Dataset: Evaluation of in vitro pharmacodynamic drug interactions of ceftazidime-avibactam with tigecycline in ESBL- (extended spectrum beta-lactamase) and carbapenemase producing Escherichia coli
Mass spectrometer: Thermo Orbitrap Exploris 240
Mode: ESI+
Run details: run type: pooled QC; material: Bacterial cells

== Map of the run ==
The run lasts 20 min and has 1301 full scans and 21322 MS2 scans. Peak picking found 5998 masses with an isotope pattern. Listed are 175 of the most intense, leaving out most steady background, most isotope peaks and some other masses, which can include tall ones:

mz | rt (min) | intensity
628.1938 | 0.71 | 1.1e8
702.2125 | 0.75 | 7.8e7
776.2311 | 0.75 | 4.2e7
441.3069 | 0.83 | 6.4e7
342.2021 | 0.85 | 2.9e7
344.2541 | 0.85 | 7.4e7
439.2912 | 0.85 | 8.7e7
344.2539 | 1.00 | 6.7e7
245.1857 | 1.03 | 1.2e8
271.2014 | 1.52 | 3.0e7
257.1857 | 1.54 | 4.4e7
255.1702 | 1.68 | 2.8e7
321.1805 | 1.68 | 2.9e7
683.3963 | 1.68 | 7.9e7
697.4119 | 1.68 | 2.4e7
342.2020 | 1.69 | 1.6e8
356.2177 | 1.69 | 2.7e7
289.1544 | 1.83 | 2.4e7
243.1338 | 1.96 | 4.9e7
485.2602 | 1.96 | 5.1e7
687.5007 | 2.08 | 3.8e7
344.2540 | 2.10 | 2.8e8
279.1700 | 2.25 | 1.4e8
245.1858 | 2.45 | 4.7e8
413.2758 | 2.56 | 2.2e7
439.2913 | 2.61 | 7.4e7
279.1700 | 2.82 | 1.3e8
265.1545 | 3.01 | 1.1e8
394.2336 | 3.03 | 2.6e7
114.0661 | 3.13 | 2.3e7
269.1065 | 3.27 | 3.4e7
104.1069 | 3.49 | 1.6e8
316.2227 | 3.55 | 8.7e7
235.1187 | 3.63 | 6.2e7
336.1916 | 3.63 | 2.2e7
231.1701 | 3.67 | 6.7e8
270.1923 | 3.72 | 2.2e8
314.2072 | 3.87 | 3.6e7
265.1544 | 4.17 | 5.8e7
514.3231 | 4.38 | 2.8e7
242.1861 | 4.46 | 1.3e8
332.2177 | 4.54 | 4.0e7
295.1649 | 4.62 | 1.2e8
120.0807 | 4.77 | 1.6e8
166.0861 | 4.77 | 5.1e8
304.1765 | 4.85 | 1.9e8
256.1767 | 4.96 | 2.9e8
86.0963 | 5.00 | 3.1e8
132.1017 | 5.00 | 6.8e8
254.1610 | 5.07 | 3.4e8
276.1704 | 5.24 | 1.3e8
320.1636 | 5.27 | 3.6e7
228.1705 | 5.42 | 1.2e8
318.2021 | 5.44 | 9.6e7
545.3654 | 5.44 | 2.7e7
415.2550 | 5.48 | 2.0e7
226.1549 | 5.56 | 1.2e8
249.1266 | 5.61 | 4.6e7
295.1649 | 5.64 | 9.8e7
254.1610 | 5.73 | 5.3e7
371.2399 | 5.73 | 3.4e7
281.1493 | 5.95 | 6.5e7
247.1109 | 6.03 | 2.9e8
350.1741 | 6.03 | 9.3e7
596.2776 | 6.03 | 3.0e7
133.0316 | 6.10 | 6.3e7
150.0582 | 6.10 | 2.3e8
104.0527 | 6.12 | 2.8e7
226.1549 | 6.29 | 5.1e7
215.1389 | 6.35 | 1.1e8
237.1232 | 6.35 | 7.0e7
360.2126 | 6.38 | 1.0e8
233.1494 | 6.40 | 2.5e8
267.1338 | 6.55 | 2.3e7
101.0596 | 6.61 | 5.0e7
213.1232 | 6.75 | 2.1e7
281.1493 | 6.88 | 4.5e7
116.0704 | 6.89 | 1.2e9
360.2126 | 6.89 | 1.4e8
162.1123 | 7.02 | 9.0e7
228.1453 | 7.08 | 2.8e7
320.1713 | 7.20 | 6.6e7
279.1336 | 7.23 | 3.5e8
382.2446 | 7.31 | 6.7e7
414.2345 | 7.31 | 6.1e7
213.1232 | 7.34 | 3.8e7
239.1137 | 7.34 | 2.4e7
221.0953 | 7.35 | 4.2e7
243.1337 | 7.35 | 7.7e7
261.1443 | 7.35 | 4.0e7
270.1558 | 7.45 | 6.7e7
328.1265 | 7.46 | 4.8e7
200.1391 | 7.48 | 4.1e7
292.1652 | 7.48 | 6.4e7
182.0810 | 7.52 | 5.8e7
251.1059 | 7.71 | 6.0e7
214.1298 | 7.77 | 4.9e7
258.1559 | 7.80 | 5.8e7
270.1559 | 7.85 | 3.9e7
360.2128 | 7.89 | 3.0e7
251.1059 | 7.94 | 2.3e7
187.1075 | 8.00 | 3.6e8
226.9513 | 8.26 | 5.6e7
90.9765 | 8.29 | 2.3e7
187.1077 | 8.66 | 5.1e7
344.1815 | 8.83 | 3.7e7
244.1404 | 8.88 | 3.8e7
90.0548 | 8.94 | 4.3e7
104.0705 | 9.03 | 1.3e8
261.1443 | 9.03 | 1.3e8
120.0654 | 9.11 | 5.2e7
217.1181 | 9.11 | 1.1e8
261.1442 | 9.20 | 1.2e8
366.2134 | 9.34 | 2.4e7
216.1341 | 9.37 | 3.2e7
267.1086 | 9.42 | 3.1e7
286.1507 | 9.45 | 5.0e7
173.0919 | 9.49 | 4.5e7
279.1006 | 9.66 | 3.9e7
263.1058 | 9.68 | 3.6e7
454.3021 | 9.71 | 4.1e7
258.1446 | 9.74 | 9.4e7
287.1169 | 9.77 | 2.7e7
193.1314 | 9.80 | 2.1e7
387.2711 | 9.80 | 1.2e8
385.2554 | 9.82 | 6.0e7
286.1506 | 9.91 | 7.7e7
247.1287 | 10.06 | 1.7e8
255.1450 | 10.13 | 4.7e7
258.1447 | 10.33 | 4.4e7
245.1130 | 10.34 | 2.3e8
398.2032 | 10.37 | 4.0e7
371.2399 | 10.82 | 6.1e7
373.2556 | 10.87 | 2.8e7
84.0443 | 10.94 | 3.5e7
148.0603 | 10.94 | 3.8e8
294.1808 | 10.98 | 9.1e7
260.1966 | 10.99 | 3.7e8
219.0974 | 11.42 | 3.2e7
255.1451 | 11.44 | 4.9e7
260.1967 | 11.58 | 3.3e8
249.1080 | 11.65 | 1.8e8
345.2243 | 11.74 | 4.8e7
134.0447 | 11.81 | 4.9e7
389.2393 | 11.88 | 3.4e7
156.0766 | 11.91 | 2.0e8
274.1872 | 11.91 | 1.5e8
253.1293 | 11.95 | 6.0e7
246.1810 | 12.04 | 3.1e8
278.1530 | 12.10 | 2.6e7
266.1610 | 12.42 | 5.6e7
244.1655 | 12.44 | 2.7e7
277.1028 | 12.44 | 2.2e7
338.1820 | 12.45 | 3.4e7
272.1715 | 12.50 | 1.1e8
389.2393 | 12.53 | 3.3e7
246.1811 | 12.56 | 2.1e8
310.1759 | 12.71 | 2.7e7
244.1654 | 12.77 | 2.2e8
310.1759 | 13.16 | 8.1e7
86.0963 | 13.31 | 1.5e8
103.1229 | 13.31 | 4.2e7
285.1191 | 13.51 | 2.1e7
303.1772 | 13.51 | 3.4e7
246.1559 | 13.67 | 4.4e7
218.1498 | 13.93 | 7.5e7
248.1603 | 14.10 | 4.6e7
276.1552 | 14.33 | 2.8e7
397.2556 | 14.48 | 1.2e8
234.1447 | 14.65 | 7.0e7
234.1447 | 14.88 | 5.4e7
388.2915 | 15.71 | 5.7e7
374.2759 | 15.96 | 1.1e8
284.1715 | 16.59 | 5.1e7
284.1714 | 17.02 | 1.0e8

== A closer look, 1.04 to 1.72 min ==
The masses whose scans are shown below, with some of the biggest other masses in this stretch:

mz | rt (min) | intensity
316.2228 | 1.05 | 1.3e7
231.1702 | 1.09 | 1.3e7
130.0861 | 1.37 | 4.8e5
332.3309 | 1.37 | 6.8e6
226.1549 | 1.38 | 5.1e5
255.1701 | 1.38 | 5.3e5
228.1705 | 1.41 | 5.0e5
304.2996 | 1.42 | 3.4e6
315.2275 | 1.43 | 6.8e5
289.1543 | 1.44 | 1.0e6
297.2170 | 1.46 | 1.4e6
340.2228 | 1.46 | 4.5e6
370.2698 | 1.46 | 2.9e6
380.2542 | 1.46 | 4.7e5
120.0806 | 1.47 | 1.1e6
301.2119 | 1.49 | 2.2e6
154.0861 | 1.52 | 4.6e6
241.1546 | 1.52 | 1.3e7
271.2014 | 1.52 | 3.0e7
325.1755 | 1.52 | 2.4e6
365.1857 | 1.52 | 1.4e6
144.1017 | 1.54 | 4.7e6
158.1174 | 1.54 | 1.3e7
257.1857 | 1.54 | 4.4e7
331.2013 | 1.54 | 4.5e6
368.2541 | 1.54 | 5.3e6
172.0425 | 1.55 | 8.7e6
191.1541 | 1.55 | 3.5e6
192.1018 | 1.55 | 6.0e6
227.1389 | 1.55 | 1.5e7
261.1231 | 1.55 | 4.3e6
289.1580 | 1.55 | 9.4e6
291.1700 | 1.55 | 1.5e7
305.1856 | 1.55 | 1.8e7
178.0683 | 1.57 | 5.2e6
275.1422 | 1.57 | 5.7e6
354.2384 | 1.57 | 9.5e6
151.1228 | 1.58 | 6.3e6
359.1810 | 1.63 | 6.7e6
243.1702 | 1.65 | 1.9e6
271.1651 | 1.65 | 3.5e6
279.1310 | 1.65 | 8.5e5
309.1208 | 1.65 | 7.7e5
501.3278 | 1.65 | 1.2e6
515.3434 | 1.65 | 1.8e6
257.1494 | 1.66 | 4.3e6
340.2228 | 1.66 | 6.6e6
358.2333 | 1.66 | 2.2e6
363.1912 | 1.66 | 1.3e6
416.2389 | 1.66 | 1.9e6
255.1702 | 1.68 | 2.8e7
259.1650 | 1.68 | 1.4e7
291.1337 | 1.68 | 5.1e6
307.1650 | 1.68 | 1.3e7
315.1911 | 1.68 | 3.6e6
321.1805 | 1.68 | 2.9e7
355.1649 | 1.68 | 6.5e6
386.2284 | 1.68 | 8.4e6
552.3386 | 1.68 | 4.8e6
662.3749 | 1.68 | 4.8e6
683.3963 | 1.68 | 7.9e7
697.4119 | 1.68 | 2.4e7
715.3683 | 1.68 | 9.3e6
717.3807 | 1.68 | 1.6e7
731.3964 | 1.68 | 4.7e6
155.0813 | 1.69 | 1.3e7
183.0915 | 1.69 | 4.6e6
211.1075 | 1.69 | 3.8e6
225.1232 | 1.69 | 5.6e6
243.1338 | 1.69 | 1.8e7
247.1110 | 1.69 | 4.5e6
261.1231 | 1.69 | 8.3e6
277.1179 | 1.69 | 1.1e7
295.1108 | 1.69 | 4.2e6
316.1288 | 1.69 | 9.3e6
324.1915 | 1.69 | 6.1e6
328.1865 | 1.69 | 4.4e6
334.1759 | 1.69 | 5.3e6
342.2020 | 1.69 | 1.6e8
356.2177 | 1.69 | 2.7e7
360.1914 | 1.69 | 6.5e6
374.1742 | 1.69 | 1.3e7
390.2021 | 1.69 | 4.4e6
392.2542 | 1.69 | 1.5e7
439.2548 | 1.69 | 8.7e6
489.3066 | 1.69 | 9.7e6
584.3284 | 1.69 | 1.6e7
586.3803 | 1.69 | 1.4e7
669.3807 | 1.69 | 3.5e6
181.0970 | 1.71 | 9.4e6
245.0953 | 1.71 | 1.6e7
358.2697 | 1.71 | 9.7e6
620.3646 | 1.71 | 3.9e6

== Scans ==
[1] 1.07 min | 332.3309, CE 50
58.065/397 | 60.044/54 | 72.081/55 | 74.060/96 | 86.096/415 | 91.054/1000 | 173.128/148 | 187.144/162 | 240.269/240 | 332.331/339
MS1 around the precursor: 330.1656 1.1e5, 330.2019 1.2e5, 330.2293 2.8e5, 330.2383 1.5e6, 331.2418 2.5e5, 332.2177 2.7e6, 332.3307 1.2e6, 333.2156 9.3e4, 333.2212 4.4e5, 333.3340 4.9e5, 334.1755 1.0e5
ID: [M]+ of C23H42N; probably Benzyl-dimethyl-tetradecylammonium, CCCCCCCCCCCCCC[N+](C)(C)Cc1ccccc1 or a near isomer. Estimated probability 0.89. Likely class: Benzene and substituted derivatives. The spectrum may be mixed.
Fragment ions:
  58.065 = C3H8N+
  72.081 = C4H10N+
  86.096 = C5H12N+
  91.054 = C7H7+
  240.269 = C16H34N+ loss of C7H8
  332.331 = C23H42N+ (precursor)

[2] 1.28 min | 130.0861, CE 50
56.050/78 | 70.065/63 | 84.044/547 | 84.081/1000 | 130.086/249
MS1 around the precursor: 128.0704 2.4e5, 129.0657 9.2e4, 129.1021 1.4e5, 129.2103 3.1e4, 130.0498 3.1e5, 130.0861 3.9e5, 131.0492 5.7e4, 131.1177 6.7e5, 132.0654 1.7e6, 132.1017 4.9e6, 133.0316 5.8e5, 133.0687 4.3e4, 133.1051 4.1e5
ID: Ion C6H12NO2+, likely [M+H]+ of C6H11NO2; structure open. Estimated probability 0.99. Likely class: Carboxylic acids and derivatives.
Fragment ions:
  56.050 = C3H6N+ loss of C3H6O2
  70.065 = C4H8N+ loss of C2H4O2
  84.044 = C4H6NO+ loss of C2H6O
  84.081 = C5H10N+ loss of CH2O2
  130.086 = C6H12NO2+ (precursor)
Structure candidates for C6H11NO2 [M+H]+, most likely first:
  Pipecolic acid, O=C(O)C1CCCCN1, p=35%
  something else, p=65%

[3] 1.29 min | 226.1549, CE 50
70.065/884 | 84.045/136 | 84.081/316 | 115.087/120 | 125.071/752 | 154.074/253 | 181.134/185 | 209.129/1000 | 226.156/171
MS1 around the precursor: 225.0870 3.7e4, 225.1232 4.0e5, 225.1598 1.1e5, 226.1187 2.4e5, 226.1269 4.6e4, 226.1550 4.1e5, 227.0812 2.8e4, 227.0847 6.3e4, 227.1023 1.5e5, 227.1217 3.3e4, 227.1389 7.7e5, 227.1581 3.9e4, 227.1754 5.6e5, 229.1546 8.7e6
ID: Composition C11H20N3O2+; not identified further. Estimated probability 0.99. Likely class: Carboxylic acids and derivatives.
Fragment ions:
  70.065 = C4H8N+
  84.045 = C4H6NO+
  84.081 = C5H10N+
  115.087 = C5H11N2O+
  125.071 = C6H9N2O+
  154.074 = C7H10N2O2+•
  181.134 = C10H17N2O+ loss of CH3NO
  209.129 = C11H17N2O2+ loss of NH3
  226.156 = C11H20N3O2+ (precursor)

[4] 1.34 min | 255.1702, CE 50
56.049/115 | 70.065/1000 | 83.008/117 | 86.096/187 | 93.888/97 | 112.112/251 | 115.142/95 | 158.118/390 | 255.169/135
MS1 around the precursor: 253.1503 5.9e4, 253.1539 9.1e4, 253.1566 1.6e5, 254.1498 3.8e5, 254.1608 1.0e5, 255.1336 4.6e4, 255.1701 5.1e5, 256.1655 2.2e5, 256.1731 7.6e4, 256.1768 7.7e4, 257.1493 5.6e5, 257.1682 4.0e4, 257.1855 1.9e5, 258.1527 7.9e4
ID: Ion C13H23N2O3+, likely [M+H]+ of C13H22N2O3; structure open. Estimated probability 0.76. Likely class: Carboxylic acids and derivatives.
Fragment ions:
  56.049 = C3H6N+
  70.065 = C4H8N+
  86.096 = C5H12N+
  112.112 = C7H14N+
  158.118 = C8H16NO2+ loss of C5H7NO
  255.169 = C13H23N2O3+ (precursor)

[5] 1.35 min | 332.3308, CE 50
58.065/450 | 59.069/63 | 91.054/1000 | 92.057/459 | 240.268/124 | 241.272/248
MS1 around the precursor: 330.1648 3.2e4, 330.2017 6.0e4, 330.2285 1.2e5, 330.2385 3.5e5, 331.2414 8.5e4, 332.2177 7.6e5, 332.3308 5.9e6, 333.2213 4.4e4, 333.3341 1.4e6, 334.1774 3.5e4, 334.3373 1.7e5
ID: Benzyl-dimethyl-tetradecylammonium, CCCCCCCCCCCCCC[N+](C)(C)Cc1ccccc1 or a close isomer (C23H42N, [M]+). Estimated probability 0.95. Likely class: Benzene and substituted derivatives.
Fragment ions:
  58.065 = C3H8N+
  91.054 = C7H7+
  240.268 = C16H34N+ loss of C7H8

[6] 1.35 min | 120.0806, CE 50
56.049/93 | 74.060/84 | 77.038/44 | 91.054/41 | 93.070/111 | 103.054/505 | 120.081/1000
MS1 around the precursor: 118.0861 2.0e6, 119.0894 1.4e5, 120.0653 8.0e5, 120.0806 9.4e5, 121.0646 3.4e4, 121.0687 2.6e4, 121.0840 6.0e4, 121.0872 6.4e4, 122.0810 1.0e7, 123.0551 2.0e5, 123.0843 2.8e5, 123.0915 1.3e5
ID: Composition C8H10N+; not identified further. Estimated probability 1.00.
Fragment ions:
  56.049 = C3H6N+ loss of C5H4
  77.038 = C6H5+ loss of C2H5N
  91.054 = C7H7+ loss of CH3N
  93.070 = C7H9+ loss of HCN
  103.054 = C8H7+ loss of NH3
  120.081 = C8H10N+ (precursor)

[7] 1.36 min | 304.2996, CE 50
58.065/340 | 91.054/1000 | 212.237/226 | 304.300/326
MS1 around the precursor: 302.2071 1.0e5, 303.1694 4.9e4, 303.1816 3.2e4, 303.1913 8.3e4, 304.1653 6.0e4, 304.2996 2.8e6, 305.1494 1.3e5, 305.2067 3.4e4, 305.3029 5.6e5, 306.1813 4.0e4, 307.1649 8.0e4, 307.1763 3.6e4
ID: Benzododecinium, CCCCCCCCCCCC[N+](C)(C)Cc1ccccc1 or a close isomer (C21H38N, [M]+). Estimated probability 0.97. Likely class: Benzene and substituted derivatives.
Fragment ions:
  58.065 = C3H8N+
  91.054 = C7H7+
  212.237 = C14H30N+ loss of C7H8
  304.300 = C21H38N+ (precursor)

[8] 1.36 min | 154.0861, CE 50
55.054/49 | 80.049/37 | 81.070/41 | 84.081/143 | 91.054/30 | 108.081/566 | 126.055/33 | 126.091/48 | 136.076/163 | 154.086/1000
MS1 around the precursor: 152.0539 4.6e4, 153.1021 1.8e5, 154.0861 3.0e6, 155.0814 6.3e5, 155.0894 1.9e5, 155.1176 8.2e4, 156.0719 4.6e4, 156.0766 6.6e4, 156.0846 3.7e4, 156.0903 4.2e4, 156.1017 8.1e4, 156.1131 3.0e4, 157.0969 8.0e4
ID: Composition C8H12NO2+; not identified further. Estimated probability 1.00.
Fragment ions:
  55.054 = C4H7+ loss of C4H5NO2
  80.049 = C5H6N+ loss of C3H6O2
  81.070 = C6H9+ loss of C2H3NO2
  84.081 = C5H10N+ loss of C3H2O2
  91.054 = C7H7+ loss of CH5NO2
  108.081 = C7H10N+ loss of CH2O2
  126.055 = C6H8NO2+ loss of C2H4
  126.091 = C7H12NO+ loss of CO
  136.076 = C8H10NO+ loss of H2O
  154.086 = C8H12NO2+ (precursor)
Structure candidates for C8H11NO2 [M+H]+, most likely first:
  3-pyrrolidin-1-yl-2H-furan-5-one, O=C1C=C(N2CCCC2)CO1, p=13%
  something else, p=87%

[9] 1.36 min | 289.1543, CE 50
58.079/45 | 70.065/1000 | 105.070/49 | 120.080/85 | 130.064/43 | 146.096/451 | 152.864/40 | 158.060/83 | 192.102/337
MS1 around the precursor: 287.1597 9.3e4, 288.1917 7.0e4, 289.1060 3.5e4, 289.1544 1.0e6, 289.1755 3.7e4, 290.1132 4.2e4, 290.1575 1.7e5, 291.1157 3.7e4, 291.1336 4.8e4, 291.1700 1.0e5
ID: Ion C16H21N2O3+, likely [M+H]+ of C16H20N2O3; structure open. Estimated probability 0.94. Likely class: Carboxylic acids and derivatives.
Fragment ions:
  70.065 = C4H8N+
  105.070 = C8H9+
  120.080 = C8H10N+
  130.064 = C9H8N+
  146.096 = C10H12N+
  158.060 = C10H8NO+
  192.102 = C11H14NO2+ loss of C5H7NO

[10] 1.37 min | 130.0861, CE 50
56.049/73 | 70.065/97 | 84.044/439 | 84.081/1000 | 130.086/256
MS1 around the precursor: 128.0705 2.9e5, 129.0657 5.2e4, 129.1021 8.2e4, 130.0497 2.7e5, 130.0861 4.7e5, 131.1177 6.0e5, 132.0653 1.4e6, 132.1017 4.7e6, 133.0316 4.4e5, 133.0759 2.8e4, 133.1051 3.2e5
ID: Ion C6H12NO2+, likely [M+H]+ of C6H11NO2; structure open. Estimated probability 0.99. Likely class: Carboxylic acids and derivatives.
Fragment ions:
  56.049 = C3H6N+ loss of C3H6O2
  70.065 = C4H8N+ loss of C2H4O2
  84.044 = C4H6NO+ loss of C2H6O
  84.081 = C5H10N+ loss of CH2O2
  130.086 = C6H12NO2+ (precursor)
Structure candidates for C6H11NO2 [M+H]+, most likely first:
  Pipecolic acid, O=C(O)C1CCCCN1, p=35%
  something else, p=65%

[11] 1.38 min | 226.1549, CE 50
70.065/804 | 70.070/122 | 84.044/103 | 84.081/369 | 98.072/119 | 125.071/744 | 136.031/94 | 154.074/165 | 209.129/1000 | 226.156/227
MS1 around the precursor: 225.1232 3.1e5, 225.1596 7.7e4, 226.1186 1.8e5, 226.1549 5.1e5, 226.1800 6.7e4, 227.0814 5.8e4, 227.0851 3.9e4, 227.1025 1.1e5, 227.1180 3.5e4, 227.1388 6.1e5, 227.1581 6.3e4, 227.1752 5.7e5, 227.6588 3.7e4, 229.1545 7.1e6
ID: Composition C11H20N3O2+; not identified further. Estimated probability 0.99. Likely class: Carboxylic acids and derivatives.
Fragment ions:
  70.065 = C4H8N+
  84.044 = C4H6NO+
  84.081 = C5H10N+
  98.072 = C4H8N3+
  125.071 = C6H9N2O+
  154.074 = C7H10N2O2+•
  209.129 = C11H17N2O2+ loss of NH3
  226.156 = C11H20N3O2+ (precursor)

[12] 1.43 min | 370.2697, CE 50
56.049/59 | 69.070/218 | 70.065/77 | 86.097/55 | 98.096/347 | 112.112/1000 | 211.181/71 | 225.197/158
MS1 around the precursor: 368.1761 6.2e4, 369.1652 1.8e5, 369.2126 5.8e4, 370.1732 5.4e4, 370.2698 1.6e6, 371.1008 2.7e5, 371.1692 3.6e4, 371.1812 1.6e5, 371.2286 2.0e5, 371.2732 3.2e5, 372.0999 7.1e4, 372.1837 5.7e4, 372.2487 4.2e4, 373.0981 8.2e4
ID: Ion C19H36N3O4+, likely [M+H]+ of C19H35N3O4; structure open. Estimated probability 0.89.
Fragment ions:
  56.049 = C3H6N+
  69.070 = C5H9+
  70.065 = C4H8N+
  86.097 = C5H12N+
  98.096 = C6H12N+
  112.112 = C7H14N+
  211.181 = C12H23N2O+
  225.197 = C13H25N2O+

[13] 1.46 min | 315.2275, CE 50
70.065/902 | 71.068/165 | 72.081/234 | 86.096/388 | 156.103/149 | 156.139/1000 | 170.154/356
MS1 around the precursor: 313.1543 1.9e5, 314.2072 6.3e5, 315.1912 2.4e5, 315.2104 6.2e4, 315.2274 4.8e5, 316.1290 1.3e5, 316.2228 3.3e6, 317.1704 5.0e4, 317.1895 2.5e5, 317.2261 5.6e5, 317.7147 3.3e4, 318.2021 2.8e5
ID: Ion C16H31N2O4+, likely [M+H]+ of C16H30N2O4; structure open. Estimated probability 0.96. Likely class: Carboxylic acids and derivatives.
Fragment ions:
  70.065 = C4H8N+
  72.081 = C4H10N+
  86.096 = C5H12N+
  156.139 = C9H18NO+
  170.154 = C10H20NO+

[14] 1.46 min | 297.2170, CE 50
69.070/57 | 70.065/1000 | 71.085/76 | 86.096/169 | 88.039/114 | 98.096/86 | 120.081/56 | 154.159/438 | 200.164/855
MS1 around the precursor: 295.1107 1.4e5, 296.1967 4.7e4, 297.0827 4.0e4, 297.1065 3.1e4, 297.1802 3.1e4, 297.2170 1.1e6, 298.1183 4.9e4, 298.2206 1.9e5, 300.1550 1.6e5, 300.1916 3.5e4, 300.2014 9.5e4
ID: Composition C16H29N2O3+; not identified further. Estimated probability 0.97. Likely class: Carboxylic acids and derivatives.
Fragment ions:
  69.070 = C5H9+
  70.065 = C4H8N+
  71.085 = C5H11+
  86.096 = C5H12N+
  88.039 = C3H6NO2+
  98.096 = C6H12N+
  120.081 = C8H10N+
  154.159 = C10H20N+
  200.164 = C11H22NO2+ loss of C5H7NO

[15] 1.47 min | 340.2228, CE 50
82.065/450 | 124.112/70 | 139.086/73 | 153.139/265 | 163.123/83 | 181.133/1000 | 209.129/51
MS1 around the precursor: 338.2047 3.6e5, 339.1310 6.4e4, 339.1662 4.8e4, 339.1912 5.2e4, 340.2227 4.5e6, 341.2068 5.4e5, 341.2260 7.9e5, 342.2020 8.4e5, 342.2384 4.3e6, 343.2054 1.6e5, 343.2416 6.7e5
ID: Tentative composition C17H30N3O4+. Estimated probability 0.73. Likely class: Carboxylic acids and derivatives.
Fragment ions:
  82.065 = C5H8N+
  124.112 = C8H14N+
  139.086 = C7H11N2O+
  153.139 = C9H17N2+
  163.123 = C10H15N2+
  181.133 = C10H17N2O+
  209.129 = C11H17N2O2+

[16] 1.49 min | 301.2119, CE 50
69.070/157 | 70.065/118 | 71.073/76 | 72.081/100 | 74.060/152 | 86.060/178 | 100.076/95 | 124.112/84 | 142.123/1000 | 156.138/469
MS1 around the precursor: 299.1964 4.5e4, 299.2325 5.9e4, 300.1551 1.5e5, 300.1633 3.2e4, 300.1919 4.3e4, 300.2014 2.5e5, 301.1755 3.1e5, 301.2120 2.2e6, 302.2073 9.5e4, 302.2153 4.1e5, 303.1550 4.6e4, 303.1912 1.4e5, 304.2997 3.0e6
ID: Ion C15H29N2O4+, likely [M+H]+ of C15H28N2O4; structure open. Estimated probability 0.98. Likely class: Carboxylic acids and derivatives.
Fragment ions:
  69.070 = C5H9+
  70.065 = C4H8N+
  72.081 = C4H10N+
  74.060 = C3H8NO+
  86.060 = C4H8NO+
  100.076 = C5H10NO+
  124.112 = C8H14N+
  142.123 = C8H16NO+
  156.138 = C9H18NO+

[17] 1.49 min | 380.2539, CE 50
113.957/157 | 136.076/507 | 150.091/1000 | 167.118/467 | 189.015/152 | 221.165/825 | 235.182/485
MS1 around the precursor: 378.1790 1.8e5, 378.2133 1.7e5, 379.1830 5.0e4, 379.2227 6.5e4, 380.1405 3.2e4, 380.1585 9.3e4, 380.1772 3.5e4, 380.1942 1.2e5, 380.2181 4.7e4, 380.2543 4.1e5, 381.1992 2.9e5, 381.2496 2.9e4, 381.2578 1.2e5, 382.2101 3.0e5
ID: Tentative composition C20H34N3O4+. Estimated probability 0.68.
Fragment ions:
  136.076 = C8H10NO+
  150.091 = C9H12NO+
  167.118 = C9H15N2O+
  221.165 = C13H21N2O+

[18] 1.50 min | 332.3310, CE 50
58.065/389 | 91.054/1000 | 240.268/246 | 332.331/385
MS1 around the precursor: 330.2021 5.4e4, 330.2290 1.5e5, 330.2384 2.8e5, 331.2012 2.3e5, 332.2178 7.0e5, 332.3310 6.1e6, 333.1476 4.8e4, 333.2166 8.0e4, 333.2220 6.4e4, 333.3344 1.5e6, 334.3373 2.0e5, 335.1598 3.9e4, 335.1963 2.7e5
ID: Composition C23H42N+; not identified further. Estimated probability 1.00. Likely class: Benzene and substituted derivatives.
Fragment ions:
  58.065 = C3H8N+
  91.054 = C7H7+
  240.268 = C16H34N+ loss of C7H8
  332.331 = C23H42N+ (precursor)

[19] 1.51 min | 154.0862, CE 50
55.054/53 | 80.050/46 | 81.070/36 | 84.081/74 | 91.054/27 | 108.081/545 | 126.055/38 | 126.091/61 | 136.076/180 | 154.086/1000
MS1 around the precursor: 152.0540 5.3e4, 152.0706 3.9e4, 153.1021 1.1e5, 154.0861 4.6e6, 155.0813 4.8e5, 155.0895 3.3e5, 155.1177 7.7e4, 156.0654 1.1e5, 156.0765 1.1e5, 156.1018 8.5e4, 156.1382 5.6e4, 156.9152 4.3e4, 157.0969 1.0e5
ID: Composition C8H12NO2+; not identified further. Estimated probability 1.00.
Fragment ions:
  55.054 = C4H7+ loss of C4H5NO2
  80.050 = C5H6N+ loss of C3H6O2
  81.070 = C6H9+ loss of C2H3NO2
  84.081 = C5H10N+ loss of C3H2O2
  91.054 = C7H7+ loss of CH5NO2
  108.081 = C7H10N+ loss of CH2O2
  126.055 = C6H8NO2+ loss of C2H4
  126.091 = C7H12NO+ loss of CO
  136.076 = C8H10NO+ loss of H2O
  154.086 = C8H12NO2+ (precursor)

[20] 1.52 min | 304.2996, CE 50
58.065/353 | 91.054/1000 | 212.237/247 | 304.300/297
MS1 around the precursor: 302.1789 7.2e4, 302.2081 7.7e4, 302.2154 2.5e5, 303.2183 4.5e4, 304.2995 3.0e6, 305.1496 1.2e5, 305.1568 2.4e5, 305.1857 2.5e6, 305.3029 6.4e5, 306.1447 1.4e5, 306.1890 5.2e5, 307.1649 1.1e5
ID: Composition C21H38N+; not identified further. Estimated probability 1.00. Likely class: Benzene and substituted derivatives.
Fragment ions:
  58.065 = C3H8N+
  91.054 = C7H7+
  212.237 = C14H30N+ loss of C7H8
  304.300 = C21H38N+ (precursor)

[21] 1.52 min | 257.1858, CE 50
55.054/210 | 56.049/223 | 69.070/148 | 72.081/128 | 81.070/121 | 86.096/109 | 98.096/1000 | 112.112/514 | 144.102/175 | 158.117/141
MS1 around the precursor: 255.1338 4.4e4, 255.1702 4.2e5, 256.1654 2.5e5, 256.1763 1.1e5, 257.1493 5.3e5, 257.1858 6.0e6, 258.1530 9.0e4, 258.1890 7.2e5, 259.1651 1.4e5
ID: Ion C13H25N2O3+, likely [M+H]+ of C13H24N2O3; structure open. Estimated probability 0.72. Likely class: Carboxylic acids and derivatives.
Fragment ions:
  55.054 = C4H7+
  56.049 = C3H6N+
  69.070 = C5H9+
  72.081 = C4H10N+
  81.070 = C6H9+
  86.096 = C5H12N+
  98.096 = C6H12N+
  112.112 = C7H14N+
  144.102 = C7H14NO2+
  158.117 = C8H16NO2+ loss of C5H9NO

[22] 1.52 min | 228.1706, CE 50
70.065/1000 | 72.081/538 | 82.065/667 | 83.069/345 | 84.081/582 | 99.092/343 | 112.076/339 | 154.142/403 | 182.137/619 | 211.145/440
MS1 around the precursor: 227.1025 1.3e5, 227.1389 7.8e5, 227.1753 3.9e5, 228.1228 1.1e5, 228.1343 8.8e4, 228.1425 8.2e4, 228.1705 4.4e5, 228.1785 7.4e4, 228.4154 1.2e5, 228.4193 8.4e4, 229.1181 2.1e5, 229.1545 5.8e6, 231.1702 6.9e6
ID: Composition C11H22N3O2+; not identified further. Estimated probability 0.94.
Fragment ions:
  70.065 = C4H8N+
  72.081 = C4H10N+
  82.065 = C5H8N+
  84.081 = C5H10N+
  99.092 = C5H11N2+
  112.076 = C6H10NO+
  211.145 = C11H19N2O2+ loss of NH3

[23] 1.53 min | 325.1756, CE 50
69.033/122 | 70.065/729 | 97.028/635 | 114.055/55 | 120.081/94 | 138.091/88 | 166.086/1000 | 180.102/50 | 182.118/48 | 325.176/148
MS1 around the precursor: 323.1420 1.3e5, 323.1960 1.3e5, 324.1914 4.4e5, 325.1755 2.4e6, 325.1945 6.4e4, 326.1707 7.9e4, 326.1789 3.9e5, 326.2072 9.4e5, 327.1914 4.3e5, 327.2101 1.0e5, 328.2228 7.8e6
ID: Ion C16H25N2O5+, likely [M+H]+ of C16H24N2O5; structure open. Estimated probability 0.78.
Fragment ions:
  69.033 = C4H5O+
  70.065 = C4H8N+
  97.028 = C5H5O2+
  114.055 = C5H8NO2+
  120.081 = C8H10N+
  138.091 = C8H12NO+
  166.086 = C9H12NO2+
  180.102 = C10H14NO2+
  182.118 = C10H16NO2+
  325.176 = C16H25N2O5+ (precursor)

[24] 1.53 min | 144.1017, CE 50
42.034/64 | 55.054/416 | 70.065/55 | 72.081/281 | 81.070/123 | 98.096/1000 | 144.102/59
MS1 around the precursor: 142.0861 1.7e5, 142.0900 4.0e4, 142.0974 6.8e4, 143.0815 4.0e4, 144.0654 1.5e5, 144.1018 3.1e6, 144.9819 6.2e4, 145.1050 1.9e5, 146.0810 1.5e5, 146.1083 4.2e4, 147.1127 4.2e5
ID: Comes out with scan 21, which has this ion among its fragments, so it may be a piece formed before the scan. From this scan alone: Composition C7H14NO2+; not identified further. Estimated probability 1.00.
Fragment ions:
  42.034 = C2H4N+
  55.054 = C4H7+ loss of C3H7NO2
  70.065 = C4H8N+ loss of C3H6O2
  72.081 = C4H10N+ loss of C3H4O2
  81.070 = C6H9+ loss of CH5NO2
  98.096 = C6H12N+ loss of CH2O2
  144.102 = C7H14NO2+ (precursor)

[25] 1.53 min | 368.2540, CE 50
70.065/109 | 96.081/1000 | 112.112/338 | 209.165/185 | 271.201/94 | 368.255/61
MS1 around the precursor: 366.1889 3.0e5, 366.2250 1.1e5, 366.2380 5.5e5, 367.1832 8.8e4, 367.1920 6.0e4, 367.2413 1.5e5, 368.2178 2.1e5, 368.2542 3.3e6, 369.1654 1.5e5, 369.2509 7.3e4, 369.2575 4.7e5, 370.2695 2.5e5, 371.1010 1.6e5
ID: Ion C19H34N3O4+, likely [M+H]+ of C19H33N3O4; structure open. Estimated probability 0.92. Likely class: Carboxylic acids and derivatives.
Fragment ions:
  70.065 = C4H8N+
  96.081 = C6H10N+
  112.112 = C7H14N+
  209.165 = C12H21N2O+
  271.201 = C14H27N2O3+ loss of C5H7NO
  368.255 = C19H34N3O4+ (precursor)

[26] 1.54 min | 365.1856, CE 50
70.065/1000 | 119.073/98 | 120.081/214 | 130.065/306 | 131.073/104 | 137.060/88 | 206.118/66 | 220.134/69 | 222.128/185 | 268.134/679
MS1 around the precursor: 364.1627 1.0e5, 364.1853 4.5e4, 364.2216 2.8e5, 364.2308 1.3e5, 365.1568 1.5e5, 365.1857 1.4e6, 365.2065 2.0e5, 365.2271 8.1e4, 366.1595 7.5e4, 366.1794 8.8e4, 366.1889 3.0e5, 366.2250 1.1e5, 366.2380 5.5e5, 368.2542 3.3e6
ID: Ion C22H25N2O3+, likely [M+H]+ of C22H24N2O3; structure open. Estimated probability 0.76. Likely class: Carboxylic acids and derivatives.
Fragment ions:
  70.065 = C4H8N+
  120.081 = C8H10N+
  130.065 = C9H8N+
  131.073 = C9H9N+•
  137.060 = C8H9O2+
  206.118 = C12H16NO2+
  220.134 = C13H18NO2+
  222.128 = C16H16N+
  268.134 = C17H18NO2+ loss of C5H7NO

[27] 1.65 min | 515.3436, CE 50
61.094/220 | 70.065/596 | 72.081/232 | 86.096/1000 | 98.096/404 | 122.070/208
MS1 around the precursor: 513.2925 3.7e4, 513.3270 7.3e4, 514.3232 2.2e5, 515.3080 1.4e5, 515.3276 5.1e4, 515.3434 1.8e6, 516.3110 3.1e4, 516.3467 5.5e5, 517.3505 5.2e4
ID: Fragments with one fitting formula: 98.096 C6H12N+, 86.096 C5H12N+, 72.081 C4H10N+, 70.065 C4H8N+. Commonly read as 86.096 (leucine or isoleucine immonium), 70.065 (proline immonium), though other structures fit. Tentative formulas, best first: C25H47N4O7+ 0.16.

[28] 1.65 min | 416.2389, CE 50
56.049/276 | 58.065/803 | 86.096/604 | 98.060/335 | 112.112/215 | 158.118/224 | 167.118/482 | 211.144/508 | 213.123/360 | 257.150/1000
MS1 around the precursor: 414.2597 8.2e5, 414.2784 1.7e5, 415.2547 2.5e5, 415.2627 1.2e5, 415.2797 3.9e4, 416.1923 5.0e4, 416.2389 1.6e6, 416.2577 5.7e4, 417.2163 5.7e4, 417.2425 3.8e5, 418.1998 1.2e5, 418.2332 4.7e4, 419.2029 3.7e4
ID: Tentative composition C19H34N3O7+. Estimated probability 0.55.
Fragment ions:
  56.049 = C3H6N+
  58.065 = C3H8N+
  86.096 = C5H12N+
  98.060 = C5H8NO+
  112.112 = C7H14N+
  158.118 = C8H16NO2+
  167.118 = C9H15N2O+
  211.144 = C11H19N2O2+
  213.123 = C10H17N2O3+
  257.150 = C12H21N2O4+

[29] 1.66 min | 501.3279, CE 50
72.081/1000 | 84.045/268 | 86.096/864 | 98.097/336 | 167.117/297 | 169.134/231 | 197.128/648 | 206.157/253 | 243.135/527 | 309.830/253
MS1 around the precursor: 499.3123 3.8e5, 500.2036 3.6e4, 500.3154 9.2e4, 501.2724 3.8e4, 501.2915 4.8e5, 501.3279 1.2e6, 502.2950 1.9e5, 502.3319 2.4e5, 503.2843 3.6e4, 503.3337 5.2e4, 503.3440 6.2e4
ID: Fragments with one fitting formula: 169.134 C9H17N2O+, 98.097 C6H12N+, 86.096 C5H12N+, 84.045 C4H6NO+, 72.081 C4H10N+. Commonly read as 86.096 (leucine or isoleucine immonium), 84.045 (glutamate or glutamine fragment), though other structures fit.

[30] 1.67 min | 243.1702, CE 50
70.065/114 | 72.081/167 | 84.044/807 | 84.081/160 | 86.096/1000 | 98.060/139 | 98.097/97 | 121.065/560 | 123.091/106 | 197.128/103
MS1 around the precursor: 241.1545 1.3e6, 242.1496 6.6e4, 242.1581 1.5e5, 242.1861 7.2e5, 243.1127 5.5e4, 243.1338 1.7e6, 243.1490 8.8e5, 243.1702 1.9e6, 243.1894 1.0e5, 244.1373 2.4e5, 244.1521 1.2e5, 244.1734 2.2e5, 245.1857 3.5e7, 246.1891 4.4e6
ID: Tentative composition C12H23N2O3+. Estimated probability 0.53. The spectrum may be mixed.
Fragment ions:
  70.065 = C4H8N+
  72.081 = C4H10N+
  84.044 = C4H6NO+
  84.081 = C5H10N+
  86.096 = C5H12N+
  98.060 = C5H8NO+
  98.097 = C6H12N+
  121.065 = C8H9O+
  123.091 = C7H11N2+
  197.128 = C10H17N2O2+ loss of C2H6O

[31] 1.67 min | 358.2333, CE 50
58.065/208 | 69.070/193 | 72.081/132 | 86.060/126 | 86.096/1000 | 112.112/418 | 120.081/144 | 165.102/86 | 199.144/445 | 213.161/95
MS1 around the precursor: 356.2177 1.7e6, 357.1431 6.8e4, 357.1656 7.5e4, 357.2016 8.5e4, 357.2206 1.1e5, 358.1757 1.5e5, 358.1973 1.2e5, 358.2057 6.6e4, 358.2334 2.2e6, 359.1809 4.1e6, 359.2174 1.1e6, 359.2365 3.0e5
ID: Ion C17H32N3O5+, likely [M+H]+ of C17H31N3O5; structure open. Estimated probability 0.82.
Fragment ions:
  58.065 = C3H8N+
  69.070 = C5H9+
  72.081 = C4H10N+
  86.060 = C4H8NO+
  86.096 = C5H12N+
  112.112 = C7H14N+
  120.081 = C8H10N+
  165.102 = C9H13N2O+
  199.144 = C10H19N2O2+

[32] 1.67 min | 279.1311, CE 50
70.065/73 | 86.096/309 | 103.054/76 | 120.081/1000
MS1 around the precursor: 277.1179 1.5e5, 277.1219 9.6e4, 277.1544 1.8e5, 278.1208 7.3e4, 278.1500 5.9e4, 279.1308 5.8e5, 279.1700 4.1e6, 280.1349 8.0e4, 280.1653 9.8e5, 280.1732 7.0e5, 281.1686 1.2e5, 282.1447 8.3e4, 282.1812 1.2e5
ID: Ion C12H20N2NaO4+, likely [M+Na]+ of C12H20N2O4; structure open. This ion alone may not settle the call. Estimated probability 0.77. The spectrum may be mixed.
Fragment ions:
  70.065 = C4H8N+
  86.096 = C5H12N+
  103.054 = C8H7+
  120.081 = C8H10N+

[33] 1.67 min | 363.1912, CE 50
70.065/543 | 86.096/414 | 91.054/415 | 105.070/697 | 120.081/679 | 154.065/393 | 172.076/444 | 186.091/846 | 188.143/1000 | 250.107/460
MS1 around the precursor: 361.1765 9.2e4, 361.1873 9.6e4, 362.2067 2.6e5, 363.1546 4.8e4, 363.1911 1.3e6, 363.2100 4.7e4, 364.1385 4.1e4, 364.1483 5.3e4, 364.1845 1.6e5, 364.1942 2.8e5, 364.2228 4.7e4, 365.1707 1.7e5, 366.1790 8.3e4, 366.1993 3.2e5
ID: Tentative composition C19H27N2O5+. Estimated probability 0.82.
Fragment ions:
  70.065 = C4H8N+
  86.096 = C5H12N+
  91.054 = C7H7+
  105.070 = C8H9+
  120.081 = C8H10N+
  154.065 = C11H8N+
  172.076 = C11H10NO+
  186.091 = C12H12NO+
  188.143 = C13H18N+
  250.107 = C13H16NO4+

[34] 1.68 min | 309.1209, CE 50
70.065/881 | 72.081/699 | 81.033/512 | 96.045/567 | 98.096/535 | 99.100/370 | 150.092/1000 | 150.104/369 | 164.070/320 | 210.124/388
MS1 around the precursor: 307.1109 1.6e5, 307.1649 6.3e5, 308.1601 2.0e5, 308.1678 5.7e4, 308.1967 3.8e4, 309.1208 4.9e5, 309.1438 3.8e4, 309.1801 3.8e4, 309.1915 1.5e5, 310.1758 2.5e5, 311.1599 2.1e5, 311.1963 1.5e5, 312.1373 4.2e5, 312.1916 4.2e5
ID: Ion C13H22KN2O4+, likely [M+K]+ of C13H22N2O4; structure open. Estimated probability 0.87. Likely class: Carboxylic acids and derivatives. This ion alone may not settle the call.
Fragment ions:
  70.065 = C4H8N+
  72.081 = C4H10N+
  81.033 = C5H5O+
  96.045 = C5H6NO+
  98.096 = C6H12N+
  150.092 = C9H12NO+
  150.104 = C10H14O+•
  164.070 = C9H10NO2+
  210.124 = C12H18O3+•

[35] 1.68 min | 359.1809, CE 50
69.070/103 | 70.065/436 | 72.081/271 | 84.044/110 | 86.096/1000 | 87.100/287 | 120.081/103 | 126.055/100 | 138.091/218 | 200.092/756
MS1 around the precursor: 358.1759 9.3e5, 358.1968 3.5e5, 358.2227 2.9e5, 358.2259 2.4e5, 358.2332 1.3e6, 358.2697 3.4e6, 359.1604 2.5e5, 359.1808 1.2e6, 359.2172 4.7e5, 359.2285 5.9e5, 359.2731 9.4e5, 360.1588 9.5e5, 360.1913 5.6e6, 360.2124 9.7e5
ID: Ion C16H27N2O7+, likely [M+H]+ of C16H26N2O7; structure open. Estimated probability 0.78. Likely class: Carboxylic acids and derivatives. The spectrum may be mixed.
Fragment ions:
  69.070 = C5H9+
  70.065 = C4H8N+
  72.081 = C4H10N+
  84.044 = C4H6NO+
  86.096 = C5H12N+
  120.081 = C8H10N+
  126.055 = C6H8NO2+
  138.091 = C8H12NO+
  200.092 = C9H14NO4+

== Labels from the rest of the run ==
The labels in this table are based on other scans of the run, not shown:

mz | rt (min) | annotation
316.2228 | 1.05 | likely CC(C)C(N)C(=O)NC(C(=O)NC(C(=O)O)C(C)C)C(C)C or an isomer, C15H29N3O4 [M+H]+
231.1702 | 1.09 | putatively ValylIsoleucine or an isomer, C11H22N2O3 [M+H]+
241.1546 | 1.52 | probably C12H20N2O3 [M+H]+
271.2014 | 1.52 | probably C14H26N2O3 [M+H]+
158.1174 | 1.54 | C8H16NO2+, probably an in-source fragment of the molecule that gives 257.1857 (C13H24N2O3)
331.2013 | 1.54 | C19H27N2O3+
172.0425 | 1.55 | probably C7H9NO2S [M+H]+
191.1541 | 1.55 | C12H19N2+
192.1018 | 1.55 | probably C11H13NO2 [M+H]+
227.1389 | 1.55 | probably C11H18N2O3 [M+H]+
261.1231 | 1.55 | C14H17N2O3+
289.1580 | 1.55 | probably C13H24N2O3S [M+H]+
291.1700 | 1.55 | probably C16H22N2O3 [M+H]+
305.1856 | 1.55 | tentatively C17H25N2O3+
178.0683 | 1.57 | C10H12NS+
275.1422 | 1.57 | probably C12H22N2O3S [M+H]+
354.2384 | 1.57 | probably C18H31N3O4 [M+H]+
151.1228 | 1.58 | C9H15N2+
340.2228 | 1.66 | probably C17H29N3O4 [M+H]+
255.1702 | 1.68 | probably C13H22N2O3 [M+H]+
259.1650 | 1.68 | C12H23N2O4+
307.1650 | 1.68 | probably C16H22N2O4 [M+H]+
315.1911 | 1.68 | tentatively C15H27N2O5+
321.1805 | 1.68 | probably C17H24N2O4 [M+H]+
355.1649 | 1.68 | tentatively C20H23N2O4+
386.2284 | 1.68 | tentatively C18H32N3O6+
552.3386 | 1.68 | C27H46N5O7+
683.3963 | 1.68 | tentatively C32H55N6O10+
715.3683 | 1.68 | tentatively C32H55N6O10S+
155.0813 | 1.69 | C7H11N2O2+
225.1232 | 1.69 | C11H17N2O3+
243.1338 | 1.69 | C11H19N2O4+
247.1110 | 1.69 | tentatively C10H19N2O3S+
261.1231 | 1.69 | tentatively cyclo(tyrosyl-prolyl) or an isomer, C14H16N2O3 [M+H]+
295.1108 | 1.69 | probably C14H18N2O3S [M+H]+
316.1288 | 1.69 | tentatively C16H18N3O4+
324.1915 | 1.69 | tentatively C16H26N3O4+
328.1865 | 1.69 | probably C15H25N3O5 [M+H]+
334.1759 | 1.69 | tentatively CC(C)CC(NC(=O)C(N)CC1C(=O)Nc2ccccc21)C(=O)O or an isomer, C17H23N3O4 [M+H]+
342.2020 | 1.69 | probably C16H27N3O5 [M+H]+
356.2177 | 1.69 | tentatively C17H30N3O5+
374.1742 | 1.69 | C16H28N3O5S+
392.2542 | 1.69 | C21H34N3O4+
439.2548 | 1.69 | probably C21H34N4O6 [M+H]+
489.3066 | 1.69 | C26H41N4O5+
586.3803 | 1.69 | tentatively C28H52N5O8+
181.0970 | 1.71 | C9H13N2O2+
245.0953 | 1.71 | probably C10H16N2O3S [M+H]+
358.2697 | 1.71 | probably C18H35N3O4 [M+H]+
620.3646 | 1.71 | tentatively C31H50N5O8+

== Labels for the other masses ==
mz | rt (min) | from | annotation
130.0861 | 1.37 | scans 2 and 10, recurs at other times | probably C6H11NO2 [M+H]+ (perhaps background, or a peak's tail)
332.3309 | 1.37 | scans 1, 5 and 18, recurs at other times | likely Benzyl-dimethyl-tetradecylammonium or an isomer, C23H42N [M]+ (the spectrum may be mixed), usually a lab contaminant (perhaps background, or a peak's tail)
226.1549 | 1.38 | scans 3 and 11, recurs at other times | C11H20N3O2+ (perhaps background, or a peak's tail)
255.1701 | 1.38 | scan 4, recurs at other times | probably C13H22N2O3 [M+H]+ (perhaps background, or a peak's tail)
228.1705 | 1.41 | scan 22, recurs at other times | C11H22N3O2+ (perhaps background, or a peak's tail)
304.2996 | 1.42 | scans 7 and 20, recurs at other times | Benzododecinium or an isomer, C21H38N [M]+, usually a lab contaminant (perhaps background, or a peak's tail)
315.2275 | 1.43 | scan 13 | probably C16H30N2O4 [M+H]+
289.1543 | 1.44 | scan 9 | probably C16H20N2O3 [M+H]+
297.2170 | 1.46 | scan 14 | C16H29N2O3+
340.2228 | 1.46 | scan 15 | tentatively C17H30N3O4+
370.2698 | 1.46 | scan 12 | probably C19H35N3O4 [M+H]+
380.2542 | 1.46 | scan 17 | tentatively C20H34N3O4+
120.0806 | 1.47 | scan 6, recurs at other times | C8H10N+ (perhaps background, or a peak's tail)
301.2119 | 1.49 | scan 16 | probably C15H28N2O4 [M+H]+
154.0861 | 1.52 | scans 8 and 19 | C8H12NO2+
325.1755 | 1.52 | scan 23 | probably C16H24N2O5 [M+H]+
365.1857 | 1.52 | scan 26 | probably C22H24N2O3 [M+H]+
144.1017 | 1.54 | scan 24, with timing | C7H14NO2+, probably an in-source fragment of the molecule that gives 257.1857 (C13H24N2O3)
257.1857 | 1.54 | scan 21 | probably C13H24N2O3 [M+H]+
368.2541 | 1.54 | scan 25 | probably C19H33N3O4 [M+H]+
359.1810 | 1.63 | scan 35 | probably C16H26N2O7 [M+H]+ (the spectrum may be mixed)
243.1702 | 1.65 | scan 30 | tentatively C12H23N2O3+ (the spectrum may be mixed)
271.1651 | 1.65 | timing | probably [M+H]+ of the molecule that gives 309.1208 (C13H22N2O4)
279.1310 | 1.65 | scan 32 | probably C12H20N2O4 [M+Na]+ (the spectrum may be mixed)
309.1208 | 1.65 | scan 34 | probably C13H22N2O4 [M+K]+
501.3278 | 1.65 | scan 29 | unassigned
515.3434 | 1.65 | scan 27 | unassigned
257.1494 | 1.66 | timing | probably [M+H]+ of the molecule that gives 279.1310 (C12H20N2O4)
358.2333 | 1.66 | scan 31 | probably C17H31N3O5 [M+H]+
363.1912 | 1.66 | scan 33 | tentatively C19H27N2O5+
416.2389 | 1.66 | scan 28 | tentatively C19H34N3O7+
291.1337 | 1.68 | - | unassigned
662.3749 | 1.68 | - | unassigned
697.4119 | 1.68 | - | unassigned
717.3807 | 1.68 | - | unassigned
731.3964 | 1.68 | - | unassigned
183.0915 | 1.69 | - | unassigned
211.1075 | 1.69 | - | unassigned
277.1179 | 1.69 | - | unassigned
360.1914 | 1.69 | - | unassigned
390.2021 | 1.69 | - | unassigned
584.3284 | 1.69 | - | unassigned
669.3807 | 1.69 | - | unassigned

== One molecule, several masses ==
- At 1.54 min, 3 masses probably come from one molecule, C13H24N2O3: 257.1857 [M+H]+, 144.1017 fragment and 158.1174 fragment.
- At 1.65 min, 2 masses probably come from one molecule, C12H20N2O4: 279.1310 [M+Na]+ and 257.1494 [M+H]+.
- At 1.65 min, 2 masses probably come from one molecule, C13H22N2O4: 309.1208 [M+K]+ and 271.1651 [M+H]+.